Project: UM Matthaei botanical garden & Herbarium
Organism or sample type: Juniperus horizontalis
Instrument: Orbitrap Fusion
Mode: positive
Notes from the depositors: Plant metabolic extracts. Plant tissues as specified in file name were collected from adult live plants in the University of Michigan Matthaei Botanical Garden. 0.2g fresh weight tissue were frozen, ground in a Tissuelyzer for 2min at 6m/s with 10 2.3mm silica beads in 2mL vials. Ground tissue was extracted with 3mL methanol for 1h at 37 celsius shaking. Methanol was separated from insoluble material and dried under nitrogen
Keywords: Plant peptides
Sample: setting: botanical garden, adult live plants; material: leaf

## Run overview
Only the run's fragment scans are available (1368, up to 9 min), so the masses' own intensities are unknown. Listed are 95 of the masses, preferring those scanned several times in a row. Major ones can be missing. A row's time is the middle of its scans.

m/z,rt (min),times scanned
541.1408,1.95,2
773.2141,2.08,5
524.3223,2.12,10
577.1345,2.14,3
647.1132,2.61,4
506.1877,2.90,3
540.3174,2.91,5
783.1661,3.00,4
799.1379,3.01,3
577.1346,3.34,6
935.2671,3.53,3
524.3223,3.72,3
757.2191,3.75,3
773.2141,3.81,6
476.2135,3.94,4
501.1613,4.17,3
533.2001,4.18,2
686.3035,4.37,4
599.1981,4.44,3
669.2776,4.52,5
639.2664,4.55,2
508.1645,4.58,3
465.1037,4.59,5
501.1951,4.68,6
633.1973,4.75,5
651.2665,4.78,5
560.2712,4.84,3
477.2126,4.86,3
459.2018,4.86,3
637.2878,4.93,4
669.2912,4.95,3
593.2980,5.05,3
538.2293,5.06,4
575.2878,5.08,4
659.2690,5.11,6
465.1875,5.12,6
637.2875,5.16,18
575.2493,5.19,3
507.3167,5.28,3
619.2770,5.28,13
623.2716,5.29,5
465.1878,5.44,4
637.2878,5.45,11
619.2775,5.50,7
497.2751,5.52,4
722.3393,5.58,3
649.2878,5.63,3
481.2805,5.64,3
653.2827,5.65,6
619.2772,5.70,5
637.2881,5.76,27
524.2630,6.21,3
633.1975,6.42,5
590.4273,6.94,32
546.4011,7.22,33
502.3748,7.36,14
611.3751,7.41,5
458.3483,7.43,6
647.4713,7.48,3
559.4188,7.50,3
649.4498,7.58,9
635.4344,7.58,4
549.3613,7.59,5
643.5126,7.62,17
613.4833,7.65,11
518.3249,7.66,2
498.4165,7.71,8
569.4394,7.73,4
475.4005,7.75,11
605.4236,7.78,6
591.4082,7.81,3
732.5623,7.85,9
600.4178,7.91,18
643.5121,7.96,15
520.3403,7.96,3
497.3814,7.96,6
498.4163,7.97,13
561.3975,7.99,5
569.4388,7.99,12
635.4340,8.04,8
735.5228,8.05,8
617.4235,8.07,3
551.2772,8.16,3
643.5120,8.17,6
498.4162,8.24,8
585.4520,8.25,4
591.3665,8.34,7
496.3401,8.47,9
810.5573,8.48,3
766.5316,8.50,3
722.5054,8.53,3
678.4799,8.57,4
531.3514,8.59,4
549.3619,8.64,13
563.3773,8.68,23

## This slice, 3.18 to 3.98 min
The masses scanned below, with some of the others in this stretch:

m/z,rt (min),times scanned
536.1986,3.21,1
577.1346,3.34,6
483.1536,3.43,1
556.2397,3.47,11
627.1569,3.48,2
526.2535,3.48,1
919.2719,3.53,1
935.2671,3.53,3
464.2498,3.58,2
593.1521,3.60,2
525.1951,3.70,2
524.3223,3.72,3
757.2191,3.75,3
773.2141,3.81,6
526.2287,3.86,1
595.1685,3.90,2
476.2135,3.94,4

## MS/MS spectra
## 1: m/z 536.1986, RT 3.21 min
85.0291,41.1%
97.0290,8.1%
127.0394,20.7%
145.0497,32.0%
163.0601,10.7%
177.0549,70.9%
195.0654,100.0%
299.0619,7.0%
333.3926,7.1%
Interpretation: Likely formula C22H30O14 ([M+NH4]+, ion C22H34NO14+). Estimated probability 1.00. Likely class: Organooxygen compounds.
Ranked candidates for C22H30O14 [M+NH4]+: 0.07 COc1cc(C=CC(=O)O)ccc1OC1OC(COC2OC(CO)C(O)C(O)C2O)C(O)C(O)C1O (in silico) | 0.04 COc1cc(C=CC(=O)O)ccc1OC1OC(CO)C(OC2OC(CO)C(O)C(O)C2O)C(O)C1O | 0.03 COc1cc(C=CC(=O)O)ccc1OC1OC(CO)C(O)C(O)C1OC1OC(CO)C(O)C(O)C1O (in silico) | 0.86 not listed
Peaks: 299.0619: C9H15O11+ | 195.0654: C10H11O4+ | 177.0549: C10H9O3+ | 163.0601: C6H11O5+ | 145.0497: C6H9O4+ | 127.0394: C6H7O3+ | 97.0290: C5H5O2+ | 85.0291: C4H5O2+

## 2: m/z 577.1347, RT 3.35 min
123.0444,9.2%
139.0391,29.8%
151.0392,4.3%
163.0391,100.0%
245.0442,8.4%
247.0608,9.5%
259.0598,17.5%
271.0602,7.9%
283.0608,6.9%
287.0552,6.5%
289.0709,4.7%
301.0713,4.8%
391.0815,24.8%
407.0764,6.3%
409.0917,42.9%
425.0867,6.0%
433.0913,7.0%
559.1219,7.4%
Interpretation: Likely formula C30H24O12 ([M+H]+, ion C30H25O12+). Estimated probability 0.93. Likely class: Flavonoids.
Peaks: 559.1219: C30H23O11+ (loss of H2O) | 433.0913: C24H17O8+ | 425.0867: C22H17O9+ | 409.0917: C22H17O8+ | 407.0764: C22H15O8+ | 391.0815: C22H15O7+ | 301.0713: C16H13O6+ | 289.0709: C15H13O6+ | 287.0552: C15H11O6+ | 283.0608: C16H11O5+ | 271.0602: C15H11O5+ | 259.0598: C14H11O5+ | 247.0608: C13H11O5+ | 245.0442: C13H9O5+ | 163.0391: C9H7O3+ | 151.0392: C8H7O3+ | 139.0391: C7H7O3+ | 123.0444: C7H7O2+

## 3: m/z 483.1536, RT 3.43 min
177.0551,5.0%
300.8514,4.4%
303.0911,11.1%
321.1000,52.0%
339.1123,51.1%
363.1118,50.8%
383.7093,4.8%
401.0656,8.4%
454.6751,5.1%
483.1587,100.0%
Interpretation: Mass differences fit C6H10O5 to 321.1000, C6H12O6 to 303.0911. No confident formula. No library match.

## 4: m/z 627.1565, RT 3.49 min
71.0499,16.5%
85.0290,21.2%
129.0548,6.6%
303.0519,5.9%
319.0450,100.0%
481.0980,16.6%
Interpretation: Likely formula C27H30O17 ([M+H]+, ion C27H31O17+). Estimated probability 0.94. Likely class: Flavonoids.
Peaks: 481.0980: C21H21O13+ | 319.0450: C15H11O8+ | 303.0519: C15H11O7+ | 129.0548: C6H9O3+ | 85.0290: C4H5O2+ | 71.0499: C4H7O+

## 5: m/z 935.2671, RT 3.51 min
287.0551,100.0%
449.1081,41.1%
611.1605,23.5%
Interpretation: Likely formula C39H50O26 ([M+H]+, ion C39H51O26+). Estimated probability 0.94. Likely class: Flavonoids.
Ranked candidates for C39H50O26 [M+H]+: 0.10 O=c1c(OC2OC(CO)C(O)C(O)C2OC2OC(CO)C(O)C(O)C2O)c(-c2ccc(O)cc2)oc2cc(OC3OC(COC4OC(CO)C(O)C(O)C4O)C(O)C(O)C3O)cc(O)c12 (in silico) | 0.07 O=c1c(OC2OC(CO)C(O)C(O)C2OC2OC(CO)C(O)C(O)C2OC2OC(CO)C(O)C(O)C2O)c(-c2ccc(O)cc2)oc2cc(OC3OC(CO)C(O)C(O)C3O)cc(O)c12 | 0.06 O=c1c(OC2OC(COC3OC(CO)C(O)C(O)C3O)C(O)C(O)C2OC2OC(CO)C(O)C(O)C2O)c(-c2ccc(O)cc2)oc2cc(OC3OC(CO)C(O)C(O)C3O)cc(O)c12 (in silico) | 0.05 O=c1c(OC2OC(CO)C(O)C(O)C2OC2OC(CO)C(O)C(O)C2O)c(-c2ccc(O)cc2)oc2cc(OC3OC(CO)C(O)C(O)C3OC3OC(CO)C(O)C(O)C3O)cc(O)c12 | 0.72 not listed
Peaks: 611.1605: C27H31O16+ | 449.1081: C21H21O11+ | 287.0551: C15H11O6+

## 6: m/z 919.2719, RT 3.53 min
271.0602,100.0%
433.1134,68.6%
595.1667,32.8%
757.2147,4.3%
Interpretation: Likely formula C39H50O25 ([M+H]+, ion C39H51O25+). Estimated probability 0.85.
Peaks: 595.1667: C27H31O15+ | 433.1134: C21H21O10+ | 271.0602: C15H11O5+

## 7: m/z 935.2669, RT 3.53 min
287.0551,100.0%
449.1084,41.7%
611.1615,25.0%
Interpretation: Tentatively O=c1c(OC2OC(CO)C(O)C(O)C2OC2OC(CO)C(O)C(O)C2OC2OC(CO)C(O)C(O)C2O)c(-c2ccc(O)cc2)oc2cc(OC3OC(CO)C(O)C(O)C3O)cc(O)c12 or a related isomer (C39H50O26, [M+H]+). Estimated probability 0.52. Likely class: Flavonoids.
Peaks: 611.1615: C27H31O16+ | 449.1084: C21H21O11+ | 287.0551: C15H11O6+

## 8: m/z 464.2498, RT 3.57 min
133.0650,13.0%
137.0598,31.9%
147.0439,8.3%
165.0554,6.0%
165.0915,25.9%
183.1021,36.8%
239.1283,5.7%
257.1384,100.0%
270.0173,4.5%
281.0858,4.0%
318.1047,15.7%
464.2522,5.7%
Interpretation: Likely formula C21H34O10 ([M+NH4]+, ion C21H38NO10+). Estimated probability 0.78.
Peaks: 464.2522: precursor | 281.0858: C10H17O9+ | 257.1384: C13H21O5+ | 239.1283: C13H19O4+ | 183.1021: C10H15O3+ | 165.0915: C10H13O2+ | 165.0554: C9H9O3+ | 147.0439: C9H7O2+ | 137.0598: C8H9O2+ | 133.0650: C9H9O+

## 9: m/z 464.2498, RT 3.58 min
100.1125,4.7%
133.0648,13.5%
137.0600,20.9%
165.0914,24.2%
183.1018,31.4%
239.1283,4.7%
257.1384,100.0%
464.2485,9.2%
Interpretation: Likely formula C21H34O10 ([M+NH4]+, ion C21H38NO10+). Estimated probability 0.79.
Peaks: 464.2485: precursor | 257.1384: C13H21O5+ | 239.1283: C13H19O4+ | 183.1018: C10H15O3+ | 165.0914: C10H13O2+ | 137.0600: C8H9O2+ | 133.0648: C9H9O+

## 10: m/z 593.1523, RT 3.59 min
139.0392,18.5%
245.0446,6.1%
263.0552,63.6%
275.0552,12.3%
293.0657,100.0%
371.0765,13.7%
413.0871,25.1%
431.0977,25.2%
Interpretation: Ion formula probably C27H29O15+. Estimated probability 0.51.
Peaks: 431.0977: C21H19O10+ | 413.0871: C21H17O9+ | 371.0765: C19H15O8+ | 293.0657: C14H13O7+ | 275.0552: C14H11O6+ | 263.0552: C13H11O6+ | 245.0446: C13H9O5+ | 139.0392: C7H7O3+

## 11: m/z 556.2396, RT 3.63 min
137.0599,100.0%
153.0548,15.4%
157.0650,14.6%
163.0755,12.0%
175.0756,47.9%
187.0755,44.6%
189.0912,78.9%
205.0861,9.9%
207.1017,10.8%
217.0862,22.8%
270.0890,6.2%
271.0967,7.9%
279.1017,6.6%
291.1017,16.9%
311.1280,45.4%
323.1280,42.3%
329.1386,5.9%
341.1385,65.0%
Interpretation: Level 2: C26H34O12 | [M+NH4]+ | COc1cc(C(O)C2COC(c3ccc(OC4OC(CO)C(O)C(O)C4O)c(OC)c3)C2CO)ccc1O Stereochemistry is not determined. Class: Lignans, neolignans and related compounds > Lignan glycosides.
Peaks: 291.1017: C19H15O3+ | 279.1017: C18H15O3+ | 271.0967: C16H15O4+ | 217.0862: C13H13O3+ | 207.1017: C12H15O3+ | 205.0861: C12H13O3+ | 189.0912: C12H13O2+ | 187.0755: C12H11O2+ | 175.0756: C11H11O2+ | 163.0755: C10H11O2+ | 157.0650: C11H9O+ | 153.0548: C8H9O3+ | 137.0599: C8H9O2+

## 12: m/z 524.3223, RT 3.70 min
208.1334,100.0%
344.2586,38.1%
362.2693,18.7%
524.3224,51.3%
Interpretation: Ion formula probably C28H46NO8+. Estimated probability 0.73.
Peaks: 524.3224: precursor | 362.2693: C22H36NO3+ | 344.2586: C22H34NO2+ | 208.1334: C12H18NO2+

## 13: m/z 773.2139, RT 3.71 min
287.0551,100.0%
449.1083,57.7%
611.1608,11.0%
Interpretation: The ion is C33H41O21+. Estimated probability 1.00. Likely class: Flavonoids.
Peaks: 611.1608: C27H31O16+ | 449.1083: C21H21O11+ | 287.0551: C15H11O6+

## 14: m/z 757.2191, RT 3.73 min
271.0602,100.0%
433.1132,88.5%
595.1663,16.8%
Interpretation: The ion is C33H41O20+. Estimated probability 1.00.
Peaks: 595.1663: C27H31O15+ | 433.1132: C21H21O10+ | 271.0602: C15H11O5+

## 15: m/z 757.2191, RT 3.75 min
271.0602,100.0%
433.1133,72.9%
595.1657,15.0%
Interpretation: The ion is C33H41O20+. Estimated probability 1.00.
Peaks: 595.1657: C27H31O15+ | 433.1133: C21H21O10+ | 271.0602: C15H11O5+

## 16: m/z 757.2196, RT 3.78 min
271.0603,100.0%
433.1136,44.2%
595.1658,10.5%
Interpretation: The ion is C33H41O20+. Estimated probability 1.00.
Peaks: 595.1658: C27H31O15+ | 433.1136: C21H21O10+ | 271.0603: C15H11O5+

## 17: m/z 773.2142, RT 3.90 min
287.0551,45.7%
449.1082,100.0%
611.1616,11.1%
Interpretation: The ion is C33H41O21+. Estimated probability 1.00. Likely class: Flavonoids.
Peaks: 611.1616: C27H31O16+ | 449.1082: C21H21O11+ | 287.0551: C15H11O6+

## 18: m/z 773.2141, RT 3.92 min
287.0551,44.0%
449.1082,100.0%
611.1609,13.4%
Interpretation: The ion is C33H41O21+. Estimated probability 1.00. Likely class: Flavonoids.
Peaks: 611.1609: C27H31O16+ | 449.1082: C21H21O11+ | 287.0551: C15H11O6+

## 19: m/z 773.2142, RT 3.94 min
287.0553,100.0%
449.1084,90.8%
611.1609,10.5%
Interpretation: The ion is C33H41O21+. Estimated probability 1.00. Likely class: Flavonoids.
Peaks: 611.1609: C27H31O16+ | 449.1084: C21H21O11+ | 287.0553: C15H11O6+

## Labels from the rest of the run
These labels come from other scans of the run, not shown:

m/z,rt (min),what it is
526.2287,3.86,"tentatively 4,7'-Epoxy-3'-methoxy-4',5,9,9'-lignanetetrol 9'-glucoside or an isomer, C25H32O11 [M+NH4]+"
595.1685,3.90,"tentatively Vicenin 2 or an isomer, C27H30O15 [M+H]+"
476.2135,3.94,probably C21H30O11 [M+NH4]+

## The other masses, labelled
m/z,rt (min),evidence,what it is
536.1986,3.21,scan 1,probably C22H30O14 [M+NH4]+
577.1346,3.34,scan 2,probably C30H24O12 [M+H]+
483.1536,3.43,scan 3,unknown
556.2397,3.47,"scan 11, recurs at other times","putatively COc1cc(C(O)C2COC(c3ccc(OC4OC(CO)C(O)C(O)C4O)c(OC)c3)C2CO)ccc1O or an isomer, C26H34O12 [M+NH4]+ (perhaps background, or a peak's tail)"
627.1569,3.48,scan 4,probably C27H30O17 [M+H]+
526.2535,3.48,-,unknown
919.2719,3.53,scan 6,probably C39H50O25 [M+H]+
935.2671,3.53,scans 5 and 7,"tentatively O=c1c(OC2OC(CO)C(O)C(O)C2OC2OC(CO)C(O)C(O)C2OC2OC(CO)C(O)C(O)C2O)c(-c2ccc(O)cc2)oc2cc(OC3OC(CO)C(O)C(O)C3O)cc(O)c12 or an isomer, C39H50O26 [M+H]+"
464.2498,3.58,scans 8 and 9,probably C21H34O10 [M+NH4]+
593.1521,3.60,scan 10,tentatively C27H29O15+
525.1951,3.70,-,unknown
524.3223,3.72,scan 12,tentatively C28H46NO8+
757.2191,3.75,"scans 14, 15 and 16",C33H41O20+
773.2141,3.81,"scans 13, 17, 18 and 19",C33H41O21+